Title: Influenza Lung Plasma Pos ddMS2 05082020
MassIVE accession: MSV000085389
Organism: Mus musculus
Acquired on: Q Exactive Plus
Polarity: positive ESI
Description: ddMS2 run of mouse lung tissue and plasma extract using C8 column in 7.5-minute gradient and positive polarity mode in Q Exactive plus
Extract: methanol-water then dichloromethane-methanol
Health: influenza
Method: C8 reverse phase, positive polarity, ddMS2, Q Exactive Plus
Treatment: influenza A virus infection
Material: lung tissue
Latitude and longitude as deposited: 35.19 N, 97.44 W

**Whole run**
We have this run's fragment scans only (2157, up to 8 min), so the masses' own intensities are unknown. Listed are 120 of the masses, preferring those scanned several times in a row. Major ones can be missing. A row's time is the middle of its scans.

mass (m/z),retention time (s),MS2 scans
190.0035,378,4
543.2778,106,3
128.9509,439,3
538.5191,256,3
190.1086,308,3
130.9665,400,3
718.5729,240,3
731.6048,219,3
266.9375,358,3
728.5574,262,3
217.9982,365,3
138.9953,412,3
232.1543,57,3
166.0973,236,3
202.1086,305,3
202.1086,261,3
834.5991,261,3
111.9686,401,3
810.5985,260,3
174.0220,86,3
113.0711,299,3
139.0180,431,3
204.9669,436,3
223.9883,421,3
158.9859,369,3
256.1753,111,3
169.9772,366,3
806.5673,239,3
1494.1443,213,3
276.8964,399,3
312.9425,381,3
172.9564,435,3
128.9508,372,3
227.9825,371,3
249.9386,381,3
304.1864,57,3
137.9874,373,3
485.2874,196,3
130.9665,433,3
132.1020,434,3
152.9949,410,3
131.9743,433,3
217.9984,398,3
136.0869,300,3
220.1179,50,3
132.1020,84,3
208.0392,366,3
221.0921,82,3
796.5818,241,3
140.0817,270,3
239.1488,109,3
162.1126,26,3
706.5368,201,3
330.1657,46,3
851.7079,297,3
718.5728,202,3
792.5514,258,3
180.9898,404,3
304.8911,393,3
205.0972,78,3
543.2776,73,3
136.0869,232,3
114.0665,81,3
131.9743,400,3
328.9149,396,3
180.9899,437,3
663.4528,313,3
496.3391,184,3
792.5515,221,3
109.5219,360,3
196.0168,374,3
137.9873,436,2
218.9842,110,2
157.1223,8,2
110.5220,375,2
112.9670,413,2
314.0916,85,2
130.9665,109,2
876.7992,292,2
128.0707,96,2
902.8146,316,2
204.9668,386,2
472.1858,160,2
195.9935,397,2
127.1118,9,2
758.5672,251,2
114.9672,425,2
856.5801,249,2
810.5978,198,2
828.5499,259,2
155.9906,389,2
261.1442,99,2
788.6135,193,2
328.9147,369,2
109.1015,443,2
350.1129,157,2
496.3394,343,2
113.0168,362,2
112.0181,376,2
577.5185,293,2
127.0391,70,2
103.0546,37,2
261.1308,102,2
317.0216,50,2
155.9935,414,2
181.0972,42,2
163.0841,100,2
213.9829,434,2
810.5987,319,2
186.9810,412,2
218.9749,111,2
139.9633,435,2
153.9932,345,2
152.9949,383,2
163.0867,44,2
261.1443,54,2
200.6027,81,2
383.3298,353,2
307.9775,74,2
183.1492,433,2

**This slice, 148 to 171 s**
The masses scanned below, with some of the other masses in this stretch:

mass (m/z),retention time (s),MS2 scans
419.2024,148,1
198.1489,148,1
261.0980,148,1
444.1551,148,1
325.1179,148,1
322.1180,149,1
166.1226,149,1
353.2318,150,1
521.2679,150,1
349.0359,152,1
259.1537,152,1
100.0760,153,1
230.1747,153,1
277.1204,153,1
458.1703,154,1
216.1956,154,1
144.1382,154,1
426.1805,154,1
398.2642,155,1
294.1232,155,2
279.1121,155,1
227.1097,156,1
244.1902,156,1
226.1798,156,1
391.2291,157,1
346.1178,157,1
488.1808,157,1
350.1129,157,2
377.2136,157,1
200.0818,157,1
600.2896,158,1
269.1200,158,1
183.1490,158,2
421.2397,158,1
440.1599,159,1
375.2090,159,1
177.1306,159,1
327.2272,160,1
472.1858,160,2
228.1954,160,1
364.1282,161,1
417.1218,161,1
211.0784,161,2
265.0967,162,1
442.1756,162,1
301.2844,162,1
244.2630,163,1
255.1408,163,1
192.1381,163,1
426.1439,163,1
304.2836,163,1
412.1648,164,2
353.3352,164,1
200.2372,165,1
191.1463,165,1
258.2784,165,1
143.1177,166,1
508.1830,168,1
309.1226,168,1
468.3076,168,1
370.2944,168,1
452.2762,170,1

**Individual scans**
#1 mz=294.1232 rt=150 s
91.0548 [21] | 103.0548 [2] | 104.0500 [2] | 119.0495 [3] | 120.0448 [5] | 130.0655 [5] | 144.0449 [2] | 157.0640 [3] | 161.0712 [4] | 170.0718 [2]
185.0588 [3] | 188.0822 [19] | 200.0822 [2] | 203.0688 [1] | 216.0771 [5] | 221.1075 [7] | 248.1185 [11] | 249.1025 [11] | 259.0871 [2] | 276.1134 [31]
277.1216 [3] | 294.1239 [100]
Likely formula C17H15N3O2 ([M+H]+, ion C17H16N3O2+). (p = 0.97).
Annotated peaks:
- m/z 294.1239 C17H16N3O2+ (precursor)
- m/z 276.1134 C17H14N3O+
- m/z 259.0871 C17H11N2O+
- m/z 249.1025 C16H13N2O+
- m/z 248.1185 C16H14N3+
- m/z 221.1075 C15H13N2+
- m/z 216.0771 C11H10N3O2+
- m/z 200.0822 C11H10N3O+
- m/z 188.0822 C10H10N3O+
- m/z 170.0718 C10H8N3+
- m/z 161.0712 C9H9N2O+
- m/z 144.0449 C9H6NO+
- m/z 130.0655 C9H8N+
- m/z 120.0448 C7H6NO+
- m/z 119.0495 C8H7O+
- m/z 104.0500 C7H6N+
- m/z 103.0548 C8H7+
- m/z 91.0548 C7H7+
Chance of each structure for C17H15N3O2 [M+H]+:
- 4-(6-benzyl-4-hydroxy-5-iminopyrazin-2-yl)phenol, N=c1c(Cc2ccccc2)nc(-c2ccc(O)cc2)cn1O, p=0.17
- something else, p=0.83

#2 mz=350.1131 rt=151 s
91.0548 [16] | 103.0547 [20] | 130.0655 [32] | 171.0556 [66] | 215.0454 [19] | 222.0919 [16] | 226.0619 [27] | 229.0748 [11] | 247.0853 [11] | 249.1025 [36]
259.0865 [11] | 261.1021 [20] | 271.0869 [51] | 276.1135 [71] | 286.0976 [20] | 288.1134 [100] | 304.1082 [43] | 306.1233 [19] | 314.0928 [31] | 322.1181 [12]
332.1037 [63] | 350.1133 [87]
Likely formula C19H15N3O4 ([M+H]+, ion C19H16N3O4+). (p = 0.82).
Annotated peaks:
- m/z 350.1133 C19H16N3O4+ (precursor)
- m/z 332.1037 C19H14N3O3+
- m/z 314.0928 C19H12N3O2+
- m/z 304.1082 C18H14N3O2+
- m/z 288.1134 C18H14N3O+
- m/z 286.0976 C18H12N3O+
- m/z 276.1135 C17H14N3O+
- m/z 271.0869 C18H11N2O+
- m/z 249.1025 C16H13N2O+
- m/z 247.0853 C13H13NO4+•
- m/z 229.0748 C13H11NO3+•
- m/z 226.0619 C12H8N3O2+
- m/z 222.0919 C15H12NO+
- m/z 215.0454 C11H7N2O3+
- m/z 171.0556 C10H7N2O+
- m/z 130.0655 C9H8N+
- m/z 103.0547 C8H7+
- m/z 91.0548 C7H7+

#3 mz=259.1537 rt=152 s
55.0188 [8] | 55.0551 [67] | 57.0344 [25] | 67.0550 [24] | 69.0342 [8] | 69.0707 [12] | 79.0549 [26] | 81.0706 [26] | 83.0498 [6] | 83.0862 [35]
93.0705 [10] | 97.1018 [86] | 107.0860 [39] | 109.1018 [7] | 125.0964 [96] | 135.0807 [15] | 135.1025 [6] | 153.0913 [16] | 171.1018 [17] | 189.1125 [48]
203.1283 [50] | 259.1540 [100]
Likely formula C13H22O5 ([M+H]+, ion C13H23O5+). (p = 0.87).
Annotated peaks:
- m/z 259.1540 C13H23O5+ (precursor)
- m/z 203.1283 C10H19O4+
- m/z 189.1125 C9H17O4+
- m/z 171.1018 C9H15O3+
- m/z 153.0913 C9H13O2+
- m/z 135.1025 C6H15O3+
- m/z 135.0807 C9H11O+
- m/z 125.0964 C8H13O+
- m/z 109.1018 C8H13+
- m/z 107.0860 C8H11+
- m/z 97.1018 C7H13+
- m/z 93.0705 C7H9+
- m/z 83.0862 C6H11+
- m/z 83.0498 C5H7O+
- m/z 81.0706 C6H9+
- m/z 79.0549 C6H7+
- m/z 69.0707 C5H9+
- m/z 69.0342 C4H5O+
- m/z 67.0550 C5H7+
- m/z 57.0344 C3H5O+
- m/z 55.0551 C4H7+
- m/z 55.0188 C3H3O+
Chance of each structure for C13H22O5 [M+H]+:
- COC(=O)CCCCCCCC(=O)OCC1CO1 (in silico), p=0.05
- 9-[(3-methyloxiran-2-yl)methoxy]-9-oxononanoic acid, CC1OC1COC(=O)CCCCCCCC(=O)O, p=0.04
- 10-(oxiran-2-ylmethoxy)-10-oxodecanoic acid, O=C(O)CCCCCCCCC(=O)OCC1CO1, p=0.03
- something else, p=0.88

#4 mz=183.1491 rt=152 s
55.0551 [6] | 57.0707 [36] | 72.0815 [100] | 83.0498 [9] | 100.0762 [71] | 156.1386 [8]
Ion formula C10H19N2O+; adduct and structure open. (p = 1.00).
Annotated peaks:
- m/z 156.1386 C9H18NO+
- m/z 100.0762 C5H10NO+
- m/z 83.0498 C5H7O+
- m/z 72.0815 C4H10N+
- m/z 57.0707 C4H9+
- m/z 55.0551 C4H7+

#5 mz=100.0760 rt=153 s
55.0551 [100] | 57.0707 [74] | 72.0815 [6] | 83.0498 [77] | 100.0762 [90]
Ion formula C5H10NO+; adduct and structure open. (p = 1.00).
Annotated peaks:
- m/z 100.0762 C5H10NO+ (precursor)
- m/z 83.0498 C5H7O+
- m/z 72.0815 C4H10N+
- m/z 57.0707 C4H9+
- m/z 55.0551 C4H7+

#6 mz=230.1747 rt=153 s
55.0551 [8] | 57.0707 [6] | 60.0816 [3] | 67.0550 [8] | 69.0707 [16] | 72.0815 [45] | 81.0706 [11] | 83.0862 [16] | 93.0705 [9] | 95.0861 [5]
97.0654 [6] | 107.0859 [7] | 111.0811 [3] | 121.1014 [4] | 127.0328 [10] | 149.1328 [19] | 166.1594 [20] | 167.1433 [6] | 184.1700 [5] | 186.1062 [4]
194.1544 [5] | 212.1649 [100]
Likely formula C12H23NO3 ([M+H]+, ion C12H24NO3+). (p = 0.78).
Annotated peaks:
- m/z 212.1649 C12H22NO2+
- m/z 194.1544 C12H20NO+
- m/z 184.1700 C11H22NO+
- m/z 167.1433 C11H19O+
- m/z 166.1594 C11H20N+
- m/z 149.1328 C11H17+
- m/z 107.0859 C8H11+
- m/z 97.0654 C6H9O+
- m/z 95.0861 C7H11+
- m/z 93.0705 C7H9+
- m/z 83.0862 C6H11+
- m/z 81.0706 C6H9+
- m/z 72.0815 C4H10N+
- m/z 69.0707 C5H9+
- m/z 67.0550 C5H7+
- m/z 57.0707 C4H9+
- m/z 55.0551 C4H7+

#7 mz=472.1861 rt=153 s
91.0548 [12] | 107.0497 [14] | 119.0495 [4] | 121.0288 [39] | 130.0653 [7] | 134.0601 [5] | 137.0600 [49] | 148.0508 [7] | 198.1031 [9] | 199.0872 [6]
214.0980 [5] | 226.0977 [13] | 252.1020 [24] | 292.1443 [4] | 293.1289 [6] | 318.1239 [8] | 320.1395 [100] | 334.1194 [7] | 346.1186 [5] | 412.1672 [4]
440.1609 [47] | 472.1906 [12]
Likely formula C27H25N3O5 ([M+H]+, ion C27H26N3O5+). (p = 0.92).
Annotated peaks:
- m/z 472.1906 C27H26N3O5+ (precursor)
- m/z 440.1609 C26H22N3O4+
- m/z 412.1672 C25H22N3O3+
- m/z 334.1194 C19H16N3O3+
- m/z 320.1395 C19H18N3O2+
- m/z 318.1239 C19H16N3O2+
- m/z 293.1289 C18H17N2O2+
- m/z 252.1020 C16H14NO2+
- m/z 226.0977 C13H12N3O+
- m/z 214.0980 C12H12N3O+
- m/z 199.0872 C12H11N2O+
- m/z 198.1031 C12H12N3+
- m/z 148.0508 C7H6N3O+
- m/z 137.0600 C8H9O2+
- m/z 134.0601 C8H8NO+
- m/z 130.0653 C9H8N+
- m/z 121.0288 C7H5O2+
- m/z 119.0495 C8H7O+
- m/z 107.0497 C7H7O+
- m/z 91.0548 C7H7+

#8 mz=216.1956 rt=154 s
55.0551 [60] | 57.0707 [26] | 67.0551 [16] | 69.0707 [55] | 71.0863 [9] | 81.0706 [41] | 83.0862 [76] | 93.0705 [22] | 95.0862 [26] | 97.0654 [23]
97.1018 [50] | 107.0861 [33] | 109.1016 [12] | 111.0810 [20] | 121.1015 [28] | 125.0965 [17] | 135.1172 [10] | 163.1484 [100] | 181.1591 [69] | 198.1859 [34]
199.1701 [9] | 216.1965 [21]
Ion formula C12H26NO2+; adduct and structure open. (p = 1.00). Class: Fatty Acyls.
Annotated peaks:
- m/z 216.1965 C12H26NO2+ (precursor)
- m/z 199.1701 C12H23O2+
- m/z 198.1859 C12H24NO+
- m/z 181.1591 C12H21O+
- m/z 163.1484 C12H19+
- m/z 135.1172 C10H15+
- m/z 121.1015 C9H13+
- m/z 111.0810 C7H11O+
- m/z 109.1016 C8H13+
- m/z 107.0861 C8H11+
- m/z 97.1018 C7H13+
- m/z 97.0654 C6H9O+
- m/z 95.0862 C7H11+
- m/z 93.0705 C7H9+
- m/z 83.0862 C6H11+
- m/z 81.0706 C6H9+
- m/z 71.0863 C5H11+
- m/z 69.0707 C5H9+
- m/z 67.0551 C5H7+
- m/z 57.0707 C4H9+
- m/z 55.0551 C4H7+

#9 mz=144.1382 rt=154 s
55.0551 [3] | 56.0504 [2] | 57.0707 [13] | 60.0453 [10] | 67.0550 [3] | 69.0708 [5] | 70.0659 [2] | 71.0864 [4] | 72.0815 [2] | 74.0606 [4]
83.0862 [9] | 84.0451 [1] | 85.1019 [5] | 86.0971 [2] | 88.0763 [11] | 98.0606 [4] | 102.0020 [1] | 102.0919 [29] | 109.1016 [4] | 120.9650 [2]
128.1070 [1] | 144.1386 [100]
Likely formula C8H17NO ([M+H]+, ion C8H18NO+). (p = 0.84).
Annotated peaks:
- m/z 144.1386 C8H18NO+ (precursor)
- m/z 109.1016 C8H13+
- m/z 102.0919 C5H12NO+
- m/z 88.0763 C4H10NO+
- m/z 86.0971 C5H12N+
- m/z 85.1019 C6H13+
- m/z 83.0862 C6H11+
- m/z 74.0606 C3H8NO+
- m/z 72.0815 C4H10N+
- m/z 71.0864 C5H11+
- m/z 70.0659 C4H8N+
- m/z 69.0708 C5H9+
- m/z 67.0550 C5H7+
- m/z 60.0453 C2H6NO+
- m/z 57.0707 C4H9+
- m/z 56.0504 C3H6N+
- m/z 55.0551 C4H7+
Chance of each structure for C8H17NO [M+H]+:
- Octanamide, CCCCCCCC(N)=O, p=0.11
- something else, p=0.89

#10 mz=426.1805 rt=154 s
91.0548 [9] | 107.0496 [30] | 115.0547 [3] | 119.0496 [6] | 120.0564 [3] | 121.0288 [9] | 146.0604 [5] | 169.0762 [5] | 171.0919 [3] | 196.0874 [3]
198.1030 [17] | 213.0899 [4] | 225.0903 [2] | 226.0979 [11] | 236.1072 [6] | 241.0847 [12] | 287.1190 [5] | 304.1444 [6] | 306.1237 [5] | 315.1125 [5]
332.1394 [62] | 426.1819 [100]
Likely formula C26H23N3O3 ([M+H]+, ion C26H24N3O3+). (p = 0.96).
Annotated peaks:
- m/z 426.1819 C26H24N3O3+ (precursor)
- m/z 332.1394 C20H18N3O2+
- m/z 287.1190 C19H15N2O+
- m/z 241.0847 C13H11N3O2+•
- m/z 236.1072 C16H14NO+
- m/z 226.0979 C13H12N3O+
- m/z 198.1030 C12H12N3+
- m/z 196.0874 C12H10N3+
- m/z 171.0919 C11H11N2+
- m/z 169.0762 C11H9N2+
- m/z 146.0604 C9H8NO+
- m/z 121.0288 C7H5O2+
- m/z 120.0564 C6H6N3+
- m/z 119.0496 C8H7O+
- m/z 115.0547 C9H7+
- m/z 107.0496 C7H7O+
- m/z 91.0548 C7H7+
Chance of each structure for C26H23N3O3 [M+H]+:
- Oc1ccc(Cc2nc3n(c2O)CC(c2ccc(O)cc2)N=C3Cc2ccccc2)cc1, p=0.47
- something else, p=0.53

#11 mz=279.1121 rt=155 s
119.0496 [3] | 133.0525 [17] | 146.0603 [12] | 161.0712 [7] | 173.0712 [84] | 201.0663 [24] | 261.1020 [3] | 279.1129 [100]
Likely formula C17H14N2O2 ([M+H]+, ion C17H15N2O2+). (p = 1.00).
Annotated peaks:
- m/z 279.1129 C17H15N2O2+ (precursor)
- m/z 201.0663 C11H9N2O2+
- m/z 173.0712 C10H9N2O+
- m/z 161.0712 C9H9N2O+
- m/z 146.0603 C9H8NO+
- m/z 133.0525 C8H7NO+•
Chance of each structure for C17H14N2O2 [M+H]+:
- 3-benzyl-5-(4-hydroxyphenyl)-1H-pyrazin-2-one, O=c1[nH]cc(-c2ccc(O)cc2)nc1Cc1ccccc1, p=0.15
- something else, p=0.85

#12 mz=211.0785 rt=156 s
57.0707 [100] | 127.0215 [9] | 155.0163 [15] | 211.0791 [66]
Ion formula C11H15O2S+; adduct and structure open. (p = 0.99).
Annotated peaks:
- m/z 211.0791 C11H15O2S+ (precursor)
- m/z 155.0163 C7H7O2S+
- m/z 127.0215 C6H7OS+
- m/z 57.0707 C4H9+

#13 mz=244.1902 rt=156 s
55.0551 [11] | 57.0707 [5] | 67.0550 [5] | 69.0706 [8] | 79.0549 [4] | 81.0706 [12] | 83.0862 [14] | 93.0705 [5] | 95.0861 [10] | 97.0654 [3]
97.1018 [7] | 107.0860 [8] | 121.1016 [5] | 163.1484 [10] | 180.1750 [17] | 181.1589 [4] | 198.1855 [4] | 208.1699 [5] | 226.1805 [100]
Likely formula C13H25NO3 ([M+H]+, ion C13H26NO3+). (p = 0.99).
Annotated peaks:
- m/z 226.1805 C13H24NO2+
- m/z 208.1699 C13H22NO+
- m/z 180.1750 C12H22N+
- m/z 163.1484 C12H19+
- m/z 121.1016 C9H13+
- m/z 107.0860 C8H11+
- m/z 97.1018 C7H13+
- m/z 95.0861 C7H11+
- m/z 93.0705 C7H9+
- m/z 83.0862 C6H11+
- m/z 81.0706 C6H9+
- m/z 69.0706 C5H9+
- m/z 67.0550 C5H7+
- m/z 57.0707 C4H9+
- m/z 55.0551 C4H7+
Chance of each structure for C13H25NO3 [M+H]+:
- 13-amino-13-oxotridecanoic acid, NC(=O)CCCCCCCCCCCC(=O)O (in silico), p=0.21
- something else, p=0.79

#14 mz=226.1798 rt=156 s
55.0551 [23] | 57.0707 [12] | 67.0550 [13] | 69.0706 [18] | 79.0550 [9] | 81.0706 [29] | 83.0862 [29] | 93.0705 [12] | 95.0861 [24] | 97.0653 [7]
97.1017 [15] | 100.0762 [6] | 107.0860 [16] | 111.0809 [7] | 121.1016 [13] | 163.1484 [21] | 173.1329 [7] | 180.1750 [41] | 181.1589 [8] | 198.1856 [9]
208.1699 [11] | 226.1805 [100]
Comes out with scan 13, and together they fit one molecule, C13H25NO3, as [M+H]+ there and [M+H-H2O]+ here. That would make the ion C13H24NO2+.
Annotated peaks:
- m/z 226.1805 C13H24NO2+ (precursor)
- m/z 208.1699 C13H22NO+
- m/z 198.1856 C12H24NO+
- m/z 181.1589 C12H21O+
- m/z 180.1750 C12H22N+
- m/z 173.1329 C13H17+
- m/z 163.1484 C12H19+
- m/z 121.1016 C9H13+
- m/z 111.0809 C7H11O+
- m/z 107.0860 C8H11+
- m/z 100.0762 C5H10NO+
- m/z 97.1017 C7H13+
- m/z 97.0653 C6H9O+
- m/z 95.0861 C7H11+
- m/z 93.0705 C7H9+
- m/z 83.0862 C6H11+
- m/z 81.0706 C6H9+
- m/z 79.0550 C6H7+
- m/z 69.0706 C5H9+
- m/z 67.0550 C5H7+
- m/z 57.0707 C4H9+
- m/z 55.0551 C4H7+

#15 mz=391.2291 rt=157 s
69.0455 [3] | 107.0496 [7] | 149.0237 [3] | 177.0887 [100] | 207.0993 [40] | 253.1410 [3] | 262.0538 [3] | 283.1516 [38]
[M+H]+ of Hexa(methoxymethyl)melamine (C15H30N6O6); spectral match. COCN(COC)c1nc(N(COC)COC)nc(N(COC)COC)n1.
Annotated peaks:
- m/z 253.1410 C9H21N2O6+
- m/z 69.0455 C3H5N2+

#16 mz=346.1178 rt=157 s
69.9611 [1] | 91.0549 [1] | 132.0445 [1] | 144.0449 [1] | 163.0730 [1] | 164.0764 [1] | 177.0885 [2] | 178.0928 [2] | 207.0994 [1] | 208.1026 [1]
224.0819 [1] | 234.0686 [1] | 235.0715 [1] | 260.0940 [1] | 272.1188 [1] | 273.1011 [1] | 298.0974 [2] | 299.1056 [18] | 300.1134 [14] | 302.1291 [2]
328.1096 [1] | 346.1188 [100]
Likely formula C20H15N3O3 ([M+H]+, ion C20H16N3O3+). (p = 0.94).
Annotated peaks:
- m/z 346.1188 C20H16N3O3+ (precursor)
- m/z 328.1096 C20H14N3O2+
- m/z 302.1291 C19H16N3O+
- m/z 300.1134 C19H14N3O+
- m/z 299.1056 C19H13N3O+•
- m/z 224.0819 C13H10N3O+
- m/z 132.0445 C8H6NO+
- m/z 91.0549 C7H7+

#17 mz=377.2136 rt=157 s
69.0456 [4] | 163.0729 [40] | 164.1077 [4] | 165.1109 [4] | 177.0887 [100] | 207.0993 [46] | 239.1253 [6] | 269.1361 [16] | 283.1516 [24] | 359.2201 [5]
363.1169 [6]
Level 2: C14H28N6O6 | [M+H]+ | COCN(CO)c1nc(N(COC)COC)nc(N(COC)COC)n1.
Annotated peaks:
- m/z 283.1516 C11H19N6O3+
- m/z 239.1253 C8H19N2O6+

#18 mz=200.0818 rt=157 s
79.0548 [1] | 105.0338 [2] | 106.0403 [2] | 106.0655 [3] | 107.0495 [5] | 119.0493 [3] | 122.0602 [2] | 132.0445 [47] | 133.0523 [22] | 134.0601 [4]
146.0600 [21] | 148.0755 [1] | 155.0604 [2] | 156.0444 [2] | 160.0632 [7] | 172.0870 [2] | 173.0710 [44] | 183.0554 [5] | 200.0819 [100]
Ion formula C11H10N3O+; adduct and structure open. (p = 0.99).
Annotated peaks:
- m/z 200.0819 C11H10N3O+ (precursor)
- m/z 183.0554 C11H7N2O+
- m/z 173.0710 C10H9N2O+
- m/z 160.0632 C9H8N2O+•
- m/z 155.0604 C10H7N2+
- m/z 146.0600 C9H8NO+
- m/z 134.0601 C8H8NO+
- m/z 133.0523 C8H7NO+•
- m/z 132.0445 C8H6NO+
- m/z 119.0493 C8H7O+
- m/z 107.0495 C7H7O+
- m/z 106.0655 C7H8N+
- m/z 106.0403 C5H4N3+
- m/z 105.0338 C7H5O+

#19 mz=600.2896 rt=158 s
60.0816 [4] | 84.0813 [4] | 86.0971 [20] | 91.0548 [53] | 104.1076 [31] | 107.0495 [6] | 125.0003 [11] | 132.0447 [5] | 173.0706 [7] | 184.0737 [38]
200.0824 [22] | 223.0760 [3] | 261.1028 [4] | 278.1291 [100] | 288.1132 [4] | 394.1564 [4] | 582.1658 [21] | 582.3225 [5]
Small ions: 104.1076 C5H14NO+, 91.0548 C7H7+, 86.0971 C5H12N+. Often a marker: 104.1076 (choline), 91.0548 (benzyl or tropylium); isomers are possible.

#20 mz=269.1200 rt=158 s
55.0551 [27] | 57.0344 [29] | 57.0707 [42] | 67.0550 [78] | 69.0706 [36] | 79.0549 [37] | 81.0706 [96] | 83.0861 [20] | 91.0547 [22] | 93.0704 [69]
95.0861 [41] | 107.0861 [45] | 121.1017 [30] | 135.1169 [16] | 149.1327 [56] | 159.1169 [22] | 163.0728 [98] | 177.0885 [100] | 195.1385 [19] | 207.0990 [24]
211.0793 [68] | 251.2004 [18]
Small ions: 159.1169 C12H15+, 149.1327 C11H17+, 135.1169 C10H15+, 121.1017 C9H13+, 107.0861 C8H11+, 95.0861 C7H11+, 93.0704 C7H9+, 91.0547 C7H7+, 83.0861 C6H11+, 81.0706 C6H9+, 79.0549 C6H7+, 69.0706 C5H9+, 67.0550 C5H7+, 57.0707 C4H9+, 57.0344 C3H5O+, 55.0551 C4H7+. Often a marker: 91.0547 (benzyl or tropylium); isomers are possible.

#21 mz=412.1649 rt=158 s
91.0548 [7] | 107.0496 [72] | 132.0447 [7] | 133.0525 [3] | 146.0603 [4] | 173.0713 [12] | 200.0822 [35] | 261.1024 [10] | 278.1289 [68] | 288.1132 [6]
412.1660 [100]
Putatively Coelenteramide (C25H21N3O3, [M+H]+): c1(N=C(O)Cc2ccc(O)cc2)ncc(-c2ccc(O)cc2)nc1Cc1ccccc1.
Annotated peaks:
- m/z 412.1660 C25H22N3O3+ (precursor)
- m/z 288.1132 C18H14N3O+
- m/z 278.1289 C17H16N3O+
- m/z 261.1024 C17H13N2O+ (piece *c1ncc(-c2ccc(O)cc2)nc1Cc1ccccc1)
- m/z 200.0822 C11H10N3O+
- m/z 107.0496 C7H7O+ hydroxybenzyl
- m/z 91.0548 C7H7+ benzyl/tropylium

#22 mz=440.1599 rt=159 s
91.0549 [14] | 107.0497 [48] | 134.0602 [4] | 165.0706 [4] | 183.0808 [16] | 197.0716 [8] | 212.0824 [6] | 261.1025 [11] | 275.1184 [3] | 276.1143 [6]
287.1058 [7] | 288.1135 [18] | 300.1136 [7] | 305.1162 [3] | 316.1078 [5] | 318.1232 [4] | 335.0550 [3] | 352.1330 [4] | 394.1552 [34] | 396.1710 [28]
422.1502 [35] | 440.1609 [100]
Ion formula C26H22N3O4+; adduct and structure open. (p = 0.99).
Annotated peaks:
- m/z 440.1609 C26H22N3O4+ (precursor)
- m/z 422.1502 C26H20N3O3+
- m/z 396.1710 C25H22N3O2+
- m/z 394.1552 C25H20N3O2+
- m/z 300.1136 C19H14N3O+
- m/z 288.1135 C18H14N3O+
- m/z 287.1058 C18H13N3O+•
- m/z 276.1143 C17H14N3O+
- m/z 275.1184 C18H15N2O+
- m/z 261.1025 C17H13N2O+
- m/z 212.0824 C12H10N3O+
- m/z 197.0716 C12H9N2O+
- m/z 183.0808 C13H11O+
- m/z 165.0706 C13H9+
- m/z 134.0602 C8H8NO+
- m/z 107.0497 C7H7O+
- m/z 91.0549 C7H7+
Chance of each structure for C26H21N3O4 [M+H]+:
- C2-hydroxy-coelenterazine, O=C1N2C=C(c3ccc(O)cc3)N=C(Cc3ccccc3)C2=NC1(O)Cc1ccc(O)cc1, p=0.12
- Yellow compound, O=C1C(Cc2ccc(O)cc2)=NC2=C(Cc3ccccc3)N=C(c3ccc(O)cc3)C(O)N12, p=0.07
- something else, p=0.81

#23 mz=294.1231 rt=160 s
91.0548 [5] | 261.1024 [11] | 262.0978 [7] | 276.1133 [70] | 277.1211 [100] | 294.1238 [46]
Likely formula C17H15N3O2 ([M+H]+, ion C17H16N3O2+). (p = 0.97).
Annotated peaks:
- m/z 294.1238 C17H16N3O2+ (precursor)
- m/z 277.1211 C17H15N3O+•
- m/z 276.1133 C17H14N3O+
- m/z 262.0978 C16H12N3O+
- m/z 91.0548 C7H7+
Chance of each structure for C17H15N3O2 [M+H]+:
- 4-(6-benzyl-4-hydroxy-5-iminopyrazin-2-yl)phenol, N=c1c(Cc2ccccc2)nc(-c2ccc(O)cc2)cn1O, p=0.27
- something else, p=0.73

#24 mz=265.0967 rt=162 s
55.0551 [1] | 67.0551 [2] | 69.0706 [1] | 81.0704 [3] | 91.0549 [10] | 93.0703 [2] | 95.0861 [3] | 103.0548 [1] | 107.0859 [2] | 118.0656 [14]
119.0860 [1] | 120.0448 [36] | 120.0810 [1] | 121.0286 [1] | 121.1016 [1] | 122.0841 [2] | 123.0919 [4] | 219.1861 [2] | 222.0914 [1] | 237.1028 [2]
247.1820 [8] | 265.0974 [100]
Likely formula C16H12N2O2 ([M+H]+, ion C16H13N2O2+). (p = 0.93).
Annotated peaks:
- m/z 265.0974 C16H13N2O2+ (precursor)
- m/z 237.1028 C15H13N2O+
- m/z 120.0448 C7H6NO+
- m/z 118.0656 C8H8N+
- m/z 91.0549 C7H7+
- m/z 67.0551 C5H7+
Chance of each structure for C16H12N2O2 [M+H]+:
- 3-benzylidene-1H-1,4-benzodiazepine-2,5-dione, O=C1Nc2ccccc2C(=O)NC1=Cc1ccccc1 (in silico), p=0.07
- 5-benzylidene-3-phenylimidazolidine-2,4-dione, O=C1NC(=Cc2ccccc2)C(=O)N1c1ccccc1, p=0.06
- something else, p=0.87

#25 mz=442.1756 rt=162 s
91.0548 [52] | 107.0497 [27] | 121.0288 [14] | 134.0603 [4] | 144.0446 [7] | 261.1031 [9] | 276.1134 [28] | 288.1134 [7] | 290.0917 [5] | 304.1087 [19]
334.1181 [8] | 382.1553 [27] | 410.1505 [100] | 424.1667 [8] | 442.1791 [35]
Ion formula C26H24N3O4+; adduct and structure open. (p = 0.92).
Annotated peaks:
- m/z 442.1791 C26H24N3O4+ (precursor)
- m/z 424.1667 C26H22N3O3+
- m/z 410.1505 C25H20N3O3+
- m/z 382.1553 C24H20N3O2+
- m/z 304.1087 C18H14N3O2+
- m/z 288.1134 C18H14N3O+
- m/z 276.1134 C17H14N3O+
- m/z 261.1031 C17H13N2O+
- m/z 144.0446 C9H6NO+
- m/z 121.0288 C7H5O2+
- m/z 107.0497 C7H7O+
- m/z 91.0548 C7H7+

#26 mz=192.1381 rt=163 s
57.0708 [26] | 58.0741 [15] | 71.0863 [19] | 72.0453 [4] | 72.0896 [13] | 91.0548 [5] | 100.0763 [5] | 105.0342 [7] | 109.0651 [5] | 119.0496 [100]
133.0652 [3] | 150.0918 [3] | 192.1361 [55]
Candidate ion formulas, none certain: C12H18NO+, score 0.81. Top candidate: [M+H]+ of C12H17NO. If C12H18NO+: assigned product ions: 119.0496 C8H7O+, 109.0651 C7H9O+, 105.0342 C7H5O+, 100.0763 C5H10NO+, 91.0548 C7H7+, 71.0863 C5H11+, 57.0708 C4H9+.

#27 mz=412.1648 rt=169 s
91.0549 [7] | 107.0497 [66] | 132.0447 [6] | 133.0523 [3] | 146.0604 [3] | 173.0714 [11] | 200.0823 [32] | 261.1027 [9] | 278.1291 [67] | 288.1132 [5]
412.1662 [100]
C25H21N3O3, seen as [M+H]+. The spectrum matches Coelenteramide, c1(O)ccc(-c2cnc(N=C(O)Cc3ccc(O)cc3)c(Cc3ccccc3)n2)cc1 (MSI level 2). Compound class: Benzenoids > Benzene and substituted derivatives.
Annotated peaks:
- m/z 412.1662 C25H22N3O3+ (precursor)
- m/z 278.1291 C17H16N3O+
- m/z 261.1027 C17H13N2O+ (piece *c1ncc(-c2ccc(O)cc2)nc1Cc1ccccc1)
- m/z 200.0823 C11H10N3O+
- m/z 107.0497 C7H7O+ hydroxybenzyl
- m/z 91.0549 C7H7+ benzyl/tropylium

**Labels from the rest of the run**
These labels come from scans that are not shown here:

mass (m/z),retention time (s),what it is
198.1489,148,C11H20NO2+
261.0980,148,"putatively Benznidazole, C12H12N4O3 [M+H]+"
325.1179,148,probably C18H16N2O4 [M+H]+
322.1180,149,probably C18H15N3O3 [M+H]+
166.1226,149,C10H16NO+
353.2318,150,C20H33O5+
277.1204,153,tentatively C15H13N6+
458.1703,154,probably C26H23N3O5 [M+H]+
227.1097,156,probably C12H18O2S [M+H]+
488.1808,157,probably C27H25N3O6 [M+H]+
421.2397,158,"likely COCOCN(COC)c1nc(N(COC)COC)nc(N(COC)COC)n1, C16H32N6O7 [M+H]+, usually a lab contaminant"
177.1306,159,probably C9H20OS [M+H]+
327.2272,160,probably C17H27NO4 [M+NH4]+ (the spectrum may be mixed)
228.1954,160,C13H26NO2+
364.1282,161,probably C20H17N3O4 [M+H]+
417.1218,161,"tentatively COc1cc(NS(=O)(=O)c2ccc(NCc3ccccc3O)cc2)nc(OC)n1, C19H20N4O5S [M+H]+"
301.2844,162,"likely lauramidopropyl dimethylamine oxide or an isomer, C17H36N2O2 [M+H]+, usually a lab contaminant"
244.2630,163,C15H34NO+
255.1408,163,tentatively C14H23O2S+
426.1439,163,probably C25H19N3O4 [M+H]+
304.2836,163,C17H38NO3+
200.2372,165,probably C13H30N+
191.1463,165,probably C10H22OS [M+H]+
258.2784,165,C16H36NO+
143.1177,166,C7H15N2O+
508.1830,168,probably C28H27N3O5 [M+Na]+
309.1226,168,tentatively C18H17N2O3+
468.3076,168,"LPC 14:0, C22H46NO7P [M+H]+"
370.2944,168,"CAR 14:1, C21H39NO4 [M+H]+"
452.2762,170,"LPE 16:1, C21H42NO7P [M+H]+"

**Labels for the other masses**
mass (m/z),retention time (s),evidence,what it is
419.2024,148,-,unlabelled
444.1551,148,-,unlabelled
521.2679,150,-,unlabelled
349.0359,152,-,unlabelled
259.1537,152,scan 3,probably C13H22O5 [M+H]+
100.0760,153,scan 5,C5H10NO+
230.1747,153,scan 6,probably C12H23NO3 [M+H]+
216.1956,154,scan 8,C12H26NO2+
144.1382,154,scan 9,probably C8H17NO [M+H]+
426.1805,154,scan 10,probably C26H23N3O3 [M+H]+
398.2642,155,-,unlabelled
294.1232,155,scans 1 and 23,probably C17H15N3O2 [M+H]+
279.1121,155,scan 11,probably C17H14N2O2 [M+H]+
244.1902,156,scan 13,probably C13H25NO3 [M+H]+
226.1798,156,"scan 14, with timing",probably [M+H-H2O]+ of the molecule that gives 244.1902 (C13H25NO3)
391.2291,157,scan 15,"putatively Hexa(methoxymethyl)melamine, C15H30N6O6 [M+H]+, usually a lab contaminant"
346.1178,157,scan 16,probably C20H15N3O3 [M+H]+
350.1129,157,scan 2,probably C19H15N3O4 [M+H]+
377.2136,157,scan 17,"putatively COCN(CO)c1nc(N(COC)COC)nc(N(COC)COC)n1, C14H28N6O6 [M+H]+, usually a lab contaminant"
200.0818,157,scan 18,C11H10N3O+
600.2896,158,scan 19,unlabelled
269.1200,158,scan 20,unlabelled
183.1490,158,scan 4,C10H19N2O+
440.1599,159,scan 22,C26H22N3O4+
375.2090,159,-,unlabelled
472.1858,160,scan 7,probably C27H25N3O5 [M+H]+
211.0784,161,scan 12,C11H15O2S+
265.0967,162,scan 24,probably C16H12N2O2 [M+H]+
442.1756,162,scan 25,C26H24N3O4+
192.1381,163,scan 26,unlabelled
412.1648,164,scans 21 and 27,"putatively Coelenteramide, C25H21N3O3 [M+H]+"
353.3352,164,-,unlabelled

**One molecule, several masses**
- At 156 s, 2 masses probably come from one molecule, C13H25NO3: 244.1902 [M+H]+ and 226.1798 [M+H-H2O]+.